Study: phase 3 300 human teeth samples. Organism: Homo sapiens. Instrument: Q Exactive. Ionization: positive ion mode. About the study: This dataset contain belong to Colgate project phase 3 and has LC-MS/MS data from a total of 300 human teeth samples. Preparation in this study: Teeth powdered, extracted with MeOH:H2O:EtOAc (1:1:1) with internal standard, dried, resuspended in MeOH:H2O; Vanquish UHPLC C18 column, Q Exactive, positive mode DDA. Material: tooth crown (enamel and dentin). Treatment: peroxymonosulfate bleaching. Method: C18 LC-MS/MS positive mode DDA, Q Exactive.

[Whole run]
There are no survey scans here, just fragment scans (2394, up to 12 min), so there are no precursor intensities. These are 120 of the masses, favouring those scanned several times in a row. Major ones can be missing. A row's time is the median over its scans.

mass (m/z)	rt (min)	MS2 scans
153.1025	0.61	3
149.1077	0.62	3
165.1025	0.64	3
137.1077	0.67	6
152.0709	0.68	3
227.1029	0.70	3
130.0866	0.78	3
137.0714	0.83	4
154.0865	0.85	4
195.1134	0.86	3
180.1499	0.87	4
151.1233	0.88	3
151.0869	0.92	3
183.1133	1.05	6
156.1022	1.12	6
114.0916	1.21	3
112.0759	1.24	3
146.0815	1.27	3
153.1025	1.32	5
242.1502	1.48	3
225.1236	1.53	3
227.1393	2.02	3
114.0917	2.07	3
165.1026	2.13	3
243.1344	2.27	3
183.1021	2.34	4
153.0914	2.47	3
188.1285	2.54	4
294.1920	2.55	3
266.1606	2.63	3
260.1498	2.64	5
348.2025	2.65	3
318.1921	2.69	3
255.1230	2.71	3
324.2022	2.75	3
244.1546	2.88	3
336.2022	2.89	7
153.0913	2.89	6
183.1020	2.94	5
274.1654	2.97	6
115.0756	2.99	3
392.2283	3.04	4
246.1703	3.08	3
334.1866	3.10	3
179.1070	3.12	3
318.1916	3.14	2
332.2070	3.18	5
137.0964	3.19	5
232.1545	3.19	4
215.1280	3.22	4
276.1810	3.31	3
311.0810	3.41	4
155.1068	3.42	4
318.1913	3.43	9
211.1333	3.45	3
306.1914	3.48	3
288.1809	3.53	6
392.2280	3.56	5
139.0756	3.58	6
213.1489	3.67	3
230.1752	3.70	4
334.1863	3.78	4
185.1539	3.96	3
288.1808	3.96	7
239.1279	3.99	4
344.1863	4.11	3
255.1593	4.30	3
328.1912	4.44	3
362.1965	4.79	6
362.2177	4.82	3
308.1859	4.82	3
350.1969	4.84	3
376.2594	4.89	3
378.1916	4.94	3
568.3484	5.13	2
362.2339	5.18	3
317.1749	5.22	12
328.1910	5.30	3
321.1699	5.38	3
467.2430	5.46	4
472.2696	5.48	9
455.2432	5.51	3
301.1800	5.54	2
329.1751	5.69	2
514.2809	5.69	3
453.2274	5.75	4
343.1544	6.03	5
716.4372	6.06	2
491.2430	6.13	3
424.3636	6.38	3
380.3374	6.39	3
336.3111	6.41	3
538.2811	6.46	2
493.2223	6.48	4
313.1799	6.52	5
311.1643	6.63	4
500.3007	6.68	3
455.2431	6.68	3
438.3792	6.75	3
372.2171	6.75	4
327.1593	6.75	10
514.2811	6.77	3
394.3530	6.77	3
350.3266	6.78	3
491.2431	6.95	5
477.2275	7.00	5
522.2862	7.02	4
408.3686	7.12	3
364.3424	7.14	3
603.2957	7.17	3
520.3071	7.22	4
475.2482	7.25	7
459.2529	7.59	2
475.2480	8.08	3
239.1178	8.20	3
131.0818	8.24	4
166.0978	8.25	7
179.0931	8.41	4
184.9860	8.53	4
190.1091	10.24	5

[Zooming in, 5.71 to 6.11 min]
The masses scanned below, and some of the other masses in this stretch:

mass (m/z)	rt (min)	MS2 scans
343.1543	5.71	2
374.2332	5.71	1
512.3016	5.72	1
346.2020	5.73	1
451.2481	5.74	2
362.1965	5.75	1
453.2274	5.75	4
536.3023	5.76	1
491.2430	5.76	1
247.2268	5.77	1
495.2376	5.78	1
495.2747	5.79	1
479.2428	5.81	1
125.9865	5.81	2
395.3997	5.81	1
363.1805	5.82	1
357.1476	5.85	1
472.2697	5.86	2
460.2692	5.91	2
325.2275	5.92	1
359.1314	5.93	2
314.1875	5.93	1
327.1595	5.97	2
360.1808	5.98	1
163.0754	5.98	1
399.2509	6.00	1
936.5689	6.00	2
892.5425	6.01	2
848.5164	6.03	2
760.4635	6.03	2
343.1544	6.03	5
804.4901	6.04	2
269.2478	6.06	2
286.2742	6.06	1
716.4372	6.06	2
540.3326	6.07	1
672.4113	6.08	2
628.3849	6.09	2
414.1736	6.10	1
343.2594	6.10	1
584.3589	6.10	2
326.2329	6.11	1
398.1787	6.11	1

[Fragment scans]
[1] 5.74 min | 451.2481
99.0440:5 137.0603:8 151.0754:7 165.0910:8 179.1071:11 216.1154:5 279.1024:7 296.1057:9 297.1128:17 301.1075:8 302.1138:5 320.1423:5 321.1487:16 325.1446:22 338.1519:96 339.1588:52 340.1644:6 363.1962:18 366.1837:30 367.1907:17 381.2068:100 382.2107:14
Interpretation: Tentative composition C28H35O5+. Another ion of the same compound would help confirm this. Estimated probability 0.52.
Fragment ions:
  m/z 381.2068 C24H29O4+ (C4H6O lost)
  m/z 367.1907 C23H27O4+ (C5H8O lost)
  m/z 366.1837 C23H26O4+•
  m/z 363.1962 C24H27O3+ (C4H8O2 lost)
  m/z 339.1588 C21H23O4+
  m/z 338.1519 C21H22O4+•
  m/z 325.1446 C20H21O4+
  m/z 321.1487 C21H21O3+
  m/z 301.1075 C17H17O5+
  m/z 297.1128 C18H17O4+
  m/z 279.1024 C18H15O3+
  m/z 179.1071 C11H15O2+
  m/z 165.0910 C10H13O2+
  m/z 151.0754 C9H11O2+
  m/z 137.0603 C8H9O2+
  m/z 99.0440 C5H7O2+

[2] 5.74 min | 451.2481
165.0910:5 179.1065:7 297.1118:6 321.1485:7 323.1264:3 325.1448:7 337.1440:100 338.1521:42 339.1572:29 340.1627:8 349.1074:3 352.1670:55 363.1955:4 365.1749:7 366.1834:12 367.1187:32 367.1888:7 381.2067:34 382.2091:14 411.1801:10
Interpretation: Tentative composition C28H35O5+. Another ion of the same compound would help confirm this. Estimated probability 0.55.
Fragment ions:
  m/z 381.2067 C24H29O4+ (C4H6O lost)
  m/z 366.1834 C23H26O4+•
  m/z 365.1749 C23H25O4+ (C5H10O lost)
  m/z 363.1955 C24H27O3+ (C4H8O2 lost)
  m/z 352.1670 C22H24O4+•
  m/z 338.1521 C21H22O4+•
  m/z 337.1440 C21H21O4+
  m/z 325.1448 C20H21O4+
  m/z 321.1485 C21H21O3+
  m/z 297.1118 C18H17O4+
  m/z 179.1065 C11H15O2+
  m/z 165.0910 C10H13O2+

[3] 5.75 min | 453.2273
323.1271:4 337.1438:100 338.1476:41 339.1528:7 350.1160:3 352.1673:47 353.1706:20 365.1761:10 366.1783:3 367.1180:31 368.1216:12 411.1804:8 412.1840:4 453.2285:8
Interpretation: Ion C27H33O6+, likely [M+H]+ of C27H32O6; structure open. Estimated probability 0.89.
Fragment ions:
  m/z 453.2285 C27H33O6+ (precursor)
  m/z 411.1804 C24H27O6+ (C3H6 lost)
  m/z 367.1180 C21H19O6+ (C6H14 lost)
  m/z 365.1761 C23H25O4+ (C4H8O2 lost)
  m/z 352.1673 C22H24O4+•
  m/z 337.1438 C21H21O4+

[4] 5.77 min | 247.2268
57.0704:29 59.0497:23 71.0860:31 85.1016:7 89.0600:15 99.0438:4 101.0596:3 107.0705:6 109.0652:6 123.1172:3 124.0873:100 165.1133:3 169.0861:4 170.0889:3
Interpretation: Ion formula C14H31O3+; adduct and structure open.

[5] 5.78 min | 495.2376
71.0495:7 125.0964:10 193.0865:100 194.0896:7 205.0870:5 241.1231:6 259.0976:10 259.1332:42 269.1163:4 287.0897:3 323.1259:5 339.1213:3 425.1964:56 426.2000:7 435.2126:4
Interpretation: By mass alone: 125.0964 C8H13O+, 71.0495 C4H7O+. Formula candidates: C23H36N4O6P+, score 0.14.

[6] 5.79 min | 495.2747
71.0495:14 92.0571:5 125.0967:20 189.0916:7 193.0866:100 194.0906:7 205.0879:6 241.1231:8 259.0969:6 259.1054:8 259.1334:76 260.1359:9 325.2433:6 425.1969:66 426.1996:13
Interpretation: Tentative composition C30H39O6+. Another ion of the same compound would help confirm this. Estimated probability 0.75.
Fragment ions:
  m/z 425.1969 C25H29O6+ (C5H10 lost)
  m/z 259.1334 C16H19O3+
  m/z 259.0969 C15H15O4+
  m/z 241.1231 C16H17O2+
  m/z 193.0866 C11H13O3+
  m/z 189.0916 C12H13O2+
  m/z 125.0967 C8H13O+
  m/z 71.0495 C4H7O+

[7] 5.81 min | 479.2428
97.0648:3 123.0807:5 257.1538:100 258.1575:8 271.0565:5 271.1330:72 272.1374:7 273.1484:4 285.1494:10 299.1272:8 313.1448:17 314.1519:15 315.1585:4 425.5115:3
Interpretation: Tentative composition C29H35O6+. Another ion of the same compound would help confirm this. Estimated probability 0.57.
Fragment ions:
  m/z 314.1519 C19H22O4+•
  m/z 313.1448 C19H21O4+
  m/z 285.1494 C18H21O3+
  m/z 273.1484 C17H21O3+
  m/z 271.1330 C17H19O3+
  m/z 257.1538 C17H21O2+

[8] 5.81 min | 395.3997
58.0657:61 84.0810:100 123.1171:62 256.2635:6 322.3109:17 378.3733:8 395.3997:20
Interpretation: Likely N-(2,2,6,6-tetramethylpiperidin-4-yl)hexadecanamide, CCCCCCCCCCCCCCCC(=O)NC1CC(C)(C)NC(C)(C)C1 or a close isomer (C25H50N2O, [M+H]+). Estimated probability 0.70.
Fragment ions:
  m/z 395.3997 C25H51N2O+ (precursor)
  m/z 378.3733 C25H48NO+ (NH3 lost)
  m/z 322.3109 C21H40NO+ (C4H11N lost)
  m/z 256.2635 C16H34NO+
  m/z 123.1171 C9H15+
  m/z 84.0810 C5H10N+
  m/z 58.0657 C3H8N+

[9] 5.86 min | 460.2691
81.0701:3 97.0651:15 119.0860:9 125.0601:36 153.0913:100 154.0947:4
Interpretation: Formula candidates: C26H38NO6+, score 0.50. Assuming C26H38NO6+: assigned ions: 153.0913 C9H13O2+, 125.0601 C7H9O2+, 119.0860 C9H11+, 97.0651 C6H9O+.

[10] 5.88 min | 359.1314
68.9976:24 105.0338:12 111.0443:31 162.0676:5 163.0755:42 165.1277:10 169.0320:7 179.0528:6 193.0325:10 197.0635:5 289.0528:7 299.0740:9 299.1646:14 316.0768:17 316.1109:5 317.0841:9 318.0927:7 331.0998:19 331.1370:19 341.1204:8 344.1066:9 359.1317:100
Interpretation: Tentative composition C20H23O4S+. Estimated probability 0.64.
Fragment ions:
  m/z 359.1317 C20H23O4S+ (precursor)
  m/z 341.1204 C20H21O3S+ (H2O lost)
  m/z 331.1370 C19H23O3S+ (CO lost)
  m/z 331.0998 C18H19O4S+ (C2H4 lost)
  m/z 318.0927 C17H18O4S+•
  m/z 317.0841 C17H17O4S+ (C3H6 lost)
  m/z 316.0768 C17H16O4S+•
  m/z 299.1646 C19H23O3+ (COS lost)
  m/z 299.0740 C17H15O3S+ (C3H8O lost)
  m/z 289.0528 C15H13O4S+ (C5H10 lost)
  m/z 197.0635 C10H13O2S+
  m/z 193.0325 C10H9O2S+
  m/z 179.0528 C10H11OS+
  m/z 169.0320 C8H9O2S+
  m/z 165.1277 C11H17O+
  m/z 163.0755 C10H11O2+
  m/z 162.0676 C10H10O2+•
  m/z 111.0443 C6H7O2+
  m/z 105.0338 C7H5O+
  m/z 68.9976 C3HO2+

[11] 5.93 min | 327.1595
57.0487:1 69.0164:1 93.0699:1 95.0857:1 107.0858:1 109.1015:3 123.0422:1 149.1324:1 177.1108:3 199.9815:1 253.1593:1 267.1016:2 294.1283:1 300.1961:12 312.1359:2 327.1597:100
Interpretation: Tentative composition C20H23O4+. A better scan would help confirm this.

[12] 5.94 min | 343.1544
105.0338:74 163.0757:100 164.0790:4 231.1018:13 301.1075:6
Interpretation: Ion formula C20H23O5+; adduct and structure open. Estimated probability 1.00. Likely class: Benzene and substituted derivatives.
Fragment ions:
  m/z 301.1075 C17H17O5+ (C3H6 lost)
  m/z 231.1018 C14H15O3+
  m/z 163.0757 C10H11O2+
  m/z 105.0338 C7H5O+

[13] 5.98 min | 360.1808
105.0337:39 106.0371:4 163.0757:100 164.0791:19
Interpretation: [M+NH4]+ of C20H22O5; best candidate, uncertain: Di(propylene glycol) dibenzoate, CC(COCC(C)OC(=O)c1ccccc1)OC(=O)c1ccccc1. Estimated probability 0.63. Likely class: Benzene and substituted derivatives.
Fragment ions:
  m/z 163.0757 C10H11O2+
  m/z 105.0337 C7H5O+
Candidates for C20H22O5 [M+NH4]+, with the chance of each:
  Di(propylene glycol) dibenzoate, CC(COCC(C)OC(=O)c1ccccc1)OC(=O)c1ccccc1, p=0.63
  2-(2-benzoyloxypropoxy)propyl benzoate, CC(COC(=O)c1ccccc1)OCC(C)OC(=O)c1ccccc1, p=0.14
  2-(1-benzoyloxypropan-2-yloxy)propyl benzoate, CC(COC(=O)c1ccccc1)OC(C)COC(=O)c1ccccc1, p=0.06
  3-(3-benzoyloxypropoxy)propyl benzoate, O=C(OCCCOCCCOC(=O)c1ccccc1)c1ccccc1, p=0.04
  something else, p=0.13

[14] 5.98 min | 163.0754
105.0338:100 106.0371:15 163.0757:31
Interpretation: Ion formula C10H11O2+; adduct and structure open. Possibly formed in the source. Estimated probability 1.00.
Fragment ions:
  m/z 163.0757 C10H11O2+ (precursor)
  m/z 105.0338 C7H5O+ (C3H6O lost)

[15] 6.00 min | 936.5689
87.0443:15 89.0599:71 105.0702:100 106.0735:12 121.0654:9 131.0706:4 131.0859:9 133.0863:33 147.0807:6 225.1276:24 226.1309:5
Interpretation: Tentative composition C50H82NO15+. Estimated probability 0.53.
Fragment ions:
  m/z 225.1276 C16H17O+
  m/z 147.0807 C10H11O+
  m/z 133.0863 C6H13O3+
  m/z 131.0859 C10H11+
  m/z 121.0654 C8H9O+
  m/z 105.0702 C8H9+
  m/z 89.0599 C4H9O2+
  m/z 87.0443 C4H7O2+

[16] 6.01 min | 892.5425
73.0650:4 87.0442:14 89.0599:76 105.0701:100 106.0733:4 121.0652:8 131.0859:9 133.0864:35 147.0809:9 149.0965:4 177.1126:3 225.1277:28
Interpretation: Ion C48H78NO14+, likely [M+NH4]+ of C48H74O14; structure open. Estimated probability 0.95. Likely class: Benzene and substituted derivatives.
Fragment ions:
  m/z 225.1277 C16H17O+
  m/z 147.0809 C10H11O+
  m/z 131.0859 C10H11+
  m/z 121.0652 C8H9O+
  m/z 105.0701 C8H9+
  m/z 87.0442 C4H7O2+

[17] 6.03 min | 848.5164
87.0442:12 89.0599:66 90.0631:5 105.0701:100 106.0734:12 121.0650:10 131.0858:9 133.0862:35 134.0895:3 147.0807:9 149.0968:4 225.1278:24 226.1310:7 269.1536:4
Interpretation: Ion C46H74NO13+, likely [M+NH4]+ of C46H70O13; structure open. Estimated probability 0.72.
Fragment ions:
  m/z 225.1278 C16H17O+
  m/z 147.0807 C10H11O+
  m/z 131.0858 C10H11+
  m/z 121.0650 C8H9O+
  m/z 105.0701 C8H9+
  m/z 87.0442 C4H7O2+
Candidates for C46H70O13 [M+NH4]+, with the chance of each:
  CC(OCCOCCOCCOCCOCCOCCOCCOCCOCCOCCOCCOCCOc1ccc(C(C)c2ccccc2)cc1)c1ccccc1 (in silico), p=0.11
  something else, p=0.89

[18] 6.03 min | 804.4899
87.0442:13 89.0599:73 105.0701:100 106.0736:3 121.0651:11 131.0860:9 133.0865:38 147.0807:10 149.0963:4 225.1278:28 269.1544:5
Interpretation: Ion C44H70NO12+, likely [M+NH4]+ of C44H66O12; structure open. Estimated probability 0.72.
Fragment ions:
  m/z 269.1544 C18H21O2+
  m/z 225.1278 C16H17O+
  m/z 147.0807 C10H11O+
  m/z 131.0860 C10H11+
  m/z 121.0651 C8H9O+
  m/z 105.0701 C8H9+
  m/z 87.0442 C4H7O2+

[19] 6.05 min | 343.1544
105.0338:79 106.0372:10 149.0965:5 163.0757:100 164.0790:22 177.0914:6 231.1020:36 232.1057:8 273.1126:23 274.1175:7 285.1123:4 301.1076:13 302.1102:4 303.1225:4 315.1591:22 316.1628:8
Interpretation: Appears at about the same time as scan 13, and together they fit one molecule, C20H22O5, as [M+NH4]+ there and [M+H]+ here. Likely Di(propylene glycol) dibenzoate, CC(COCC(C)OC(=O)c1ccccc1)OC(=O)c1ccccc1 or a close isomer (C20H22O5, [M+H]+). Estimated probability 0.81. Likely class: Benzene and substituted derivatives.
Fragment ions:
  m/z 315.1591 C19H23O4+ (CO lost)
  m/z 303.1225 C17H19O5+ (C3H4 lost)
  m/z 301.1076 C17H17O5+ (C3H6 lost)
  m/z 273.1126 C16H17O4+ (C4H6O lost)
  m/z 231.1020 C14H15O3+
  m/z 177.0914 C11H13O2+
  m/z 163.0757 C10H11O2+
  m/z 149.0965 C10H13O+
  m/z 105.0338 C7H5O+
Candidates for C20H22O5 [M+H]+, with the chance of each:
  Di(propylene glycol) dibenzoate, CC(COCC(C)OC(=O)c1ccccc1)OC(=O)c1ccccc1, p=0.50
  2-(2-benzoyloxypropoxy)propyl benzoate, CC(COC(=O)c1ccccc1)OCC(C)OC(=O)c1ccccc1, p=0.15
  3-(3-benzoyloxypropoxy)propyl benzoate, O=C(OCCCOCCCOC(=O)c1ccccc1)c1ccccc1, p=0.07
  something else, p=0.28

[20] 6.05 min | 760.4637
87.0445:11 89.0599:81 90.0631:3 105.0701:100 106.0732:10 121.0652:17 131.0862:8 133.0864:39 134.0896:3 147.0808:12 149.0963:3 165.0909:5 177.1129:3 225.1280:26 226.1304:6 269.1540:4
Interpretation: By mass alone: 133.0864 C6H13O3+, 131.0862 C10H11+, 121.0652 C8H9O+, 105.0701 C8H9+, 89.0599 C4H9O2+, 87.0445 C4H7O2+.

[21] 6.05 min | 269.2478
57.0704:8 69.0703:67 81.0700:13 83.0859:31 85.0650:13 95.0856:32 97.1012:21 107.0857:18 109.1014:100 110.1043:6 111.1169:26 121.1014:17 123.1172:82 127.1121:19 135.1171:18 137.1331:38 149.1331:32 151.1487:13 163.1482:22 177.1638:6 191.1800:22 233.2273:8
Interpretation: Ion C17H33O2+, likely [M+H]+ of C17H32O2; structure open. Estimated probability 0.86.
Fragment ions:
  m/z 233.2273 C17H29+ (2 H2O lost)
  m/z 191.1800 C14H23+
  m/z 151.1487 C11H19+
  m/z 137.1331 C10H17+
  m/z 135.1171 C10H15+
  m/z 127.1121 C8H15O+
  m/z 123.1172 C9H15+
  m/z 121.1014 C9H13+
  m/z 111.1169 C8H15+
  m/z 109.1014 C8H13+
  m/z 107.0857 C8H11+
  m/z 97.1012 C7H13+
  m/z 95.0856 C7H11+
  m/z 85.0650 C5H9O+
  m/z 83.0859 C6H11+
  m/z 81.0700 C6H9+
  m/z 69.0703 C5H9+
  m/z 57.0704 C4H9+
Candidates for C17H32O2 [M+H]+, with the chance of each:
  CC(O)CC1C(C)(O)CCC2C(C)(C)CCCC21C, p=0.16
  something else, p=0.84

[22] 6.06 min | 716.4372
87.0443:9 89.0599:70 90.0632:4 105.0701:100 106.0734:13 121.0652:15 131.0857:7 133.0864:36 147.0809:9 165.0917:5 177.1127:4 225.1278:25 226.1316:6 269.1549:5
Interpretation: Tentative composition C40H62NO10+. Estimated probability 0.57.
Fragment ions:
  m/z 269.1549 C18H21O2+
  m/z 225.1278 C16H17O+
  m/z 165.0917 C10H13O2+
  m/z 147.0809 C10H11O+
  m/z 131.0857 C10H11+
  m/z 121.0652 C8H9O+
  m/z 105.0701 C8H9+
  m/z 87.0443 C4H7O2+

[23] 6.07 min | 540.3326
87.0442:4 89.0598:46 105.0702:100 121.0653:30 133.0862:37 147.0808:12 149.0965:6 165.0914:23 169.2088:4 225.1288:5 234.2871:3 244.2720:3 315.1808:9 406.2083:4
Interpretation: By mass alone: 165.0914 C10H13O2+, 149.0965 C10H13O+, 133.0862 C6H13O3+, 121.0653 C8H9O+, 105.0702 C8H9+, 89.0598 C4H9O2+.

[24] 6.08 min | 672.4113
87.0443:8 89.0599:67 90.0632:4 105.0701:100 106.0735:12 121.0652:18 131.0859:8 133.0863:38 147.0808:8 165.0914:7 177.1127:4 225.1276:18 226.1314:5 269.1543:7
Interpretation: By mass alone: 165.0914 C10H13O2+, 133.0863 C6H13O3+, 131.0859 C10H11+, 121.0652 C8H9O+, 105.0701 C8H9+, 89.0599 C4H9O2+, 87.0443 C4H7O2+.

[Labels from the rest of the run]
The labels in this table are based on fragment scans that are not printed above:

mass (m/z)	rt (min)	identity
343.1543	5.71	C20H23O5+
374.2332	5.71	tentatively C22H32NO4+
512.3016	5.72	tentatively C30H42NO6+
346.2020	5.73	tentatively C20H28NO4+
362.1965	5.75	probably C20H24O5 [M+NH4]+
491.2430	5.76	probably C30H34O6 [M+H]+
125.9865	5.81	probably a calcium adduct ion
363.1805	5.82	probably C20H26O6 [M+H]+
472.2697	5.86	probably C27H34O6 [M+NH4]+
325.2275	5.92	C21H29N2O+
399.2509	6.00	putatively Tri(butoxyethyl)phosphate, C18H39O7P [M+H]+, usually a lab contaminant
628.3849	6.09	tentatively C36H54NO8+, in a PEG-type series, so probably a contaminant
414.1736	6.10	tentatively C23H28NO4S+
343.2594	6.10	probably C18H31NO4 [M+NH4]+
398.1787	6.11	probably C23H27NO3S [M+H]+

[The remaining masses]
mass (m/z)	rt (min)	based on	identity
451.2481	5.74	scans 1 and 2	tentatively C28H35O5+
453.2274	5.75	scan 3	probably C27H32O6 [M+H]+
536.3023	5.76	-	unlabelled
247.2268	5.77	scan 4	probably C14H31O3+
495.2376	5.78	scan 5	unlabelled
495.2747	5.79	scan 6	tentatively C30H39O6+
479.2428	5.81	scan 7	tentatively C29H35O6+
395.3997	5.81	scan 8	likely N-(2,2,6,6-tetramethylpiperidin-4-yl)hexadecanamide or an isomer, C25H50N2O [M+H]+, usually a lab contaminant
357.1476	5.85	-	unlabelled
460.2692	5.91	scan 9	unlabelled
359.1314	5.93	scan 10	tentatively C20H23O4S+
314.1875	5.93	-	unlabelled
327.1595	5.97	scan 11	tentatively C20H23O4+
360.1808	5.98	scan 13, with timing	probably [M+NH4]+ of the molecule that gives 343.1544 (likely Di(propylene glycol) dibenzoate or an isomer), usually a lab contaminant
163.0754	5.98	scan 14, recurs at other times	C10H11O2+ (perhaps background, or a peak's tail)
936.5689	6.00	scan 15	tentatively C50H82NO15+, in a PEG-type series, so probably a contaminant
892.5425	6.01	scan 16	probably C48H74O14 [M+NH4]+, in a PEG-type series, so probably a contaminant
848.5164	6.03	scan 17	probably C46H70O13 [M+NH4]+, in a PEG-type series, so probably a contaminant
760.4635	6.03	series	likely a PEG-type polymer or detergent, one of a series 44.026 Da apart in neutral mass
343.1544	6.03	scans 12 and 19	likely Di(propylene glycol) dibenzoate or an isomer, C20H22O5 [M+H]+, usually a lab contaminant
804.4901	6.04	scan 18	probably C44H66O12 [M+NH4]+, in a PEG-type series, so probably a contaminant
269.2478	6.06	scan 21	probably C17H32O2 [M+H]+
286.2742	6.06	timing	probably [M+NH4]+ of the molecule that gives 269.2478 (C17H32O2)
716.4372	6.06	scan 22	tentatively C40H62NO10+, in a PEG-type series, so probably a contaminant
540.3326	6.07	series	likely a PEG-type polymer or detergent, one of a series 44.026 Da apart in neutral mass
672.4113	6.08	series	likely a PEG-type polymer or detergent, one of a series 44.026 Da apart in neutral mass
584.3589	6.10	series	likely a PEG-type polymer or detergent, one of a series 44.026 Da apart in neutral mass
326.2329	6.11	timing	probably [M+H]+ of the molecule that gives 343.2594 (C18H31NO4)

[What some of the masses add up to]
- At 6.03 min, 2 masses probably come from one molecule, likely Di(propylene glycol) dibenzoate or an isomer (C20H22O5), usually a lab contaminant: 343.1544 [M+H]+ and 360.1808 [M+NH4]+.
- At 6.06 min, 2 masses probably come from one molecule, C17H32O2: 269.2478 [M+H]+ and 286.2742 [M+NH4]+.
- At 6.10 min, 2 masses probably come from one molecule, C18H31NO4: 343.2594 [M+NH4]+ and 326.2329 [M+H]+.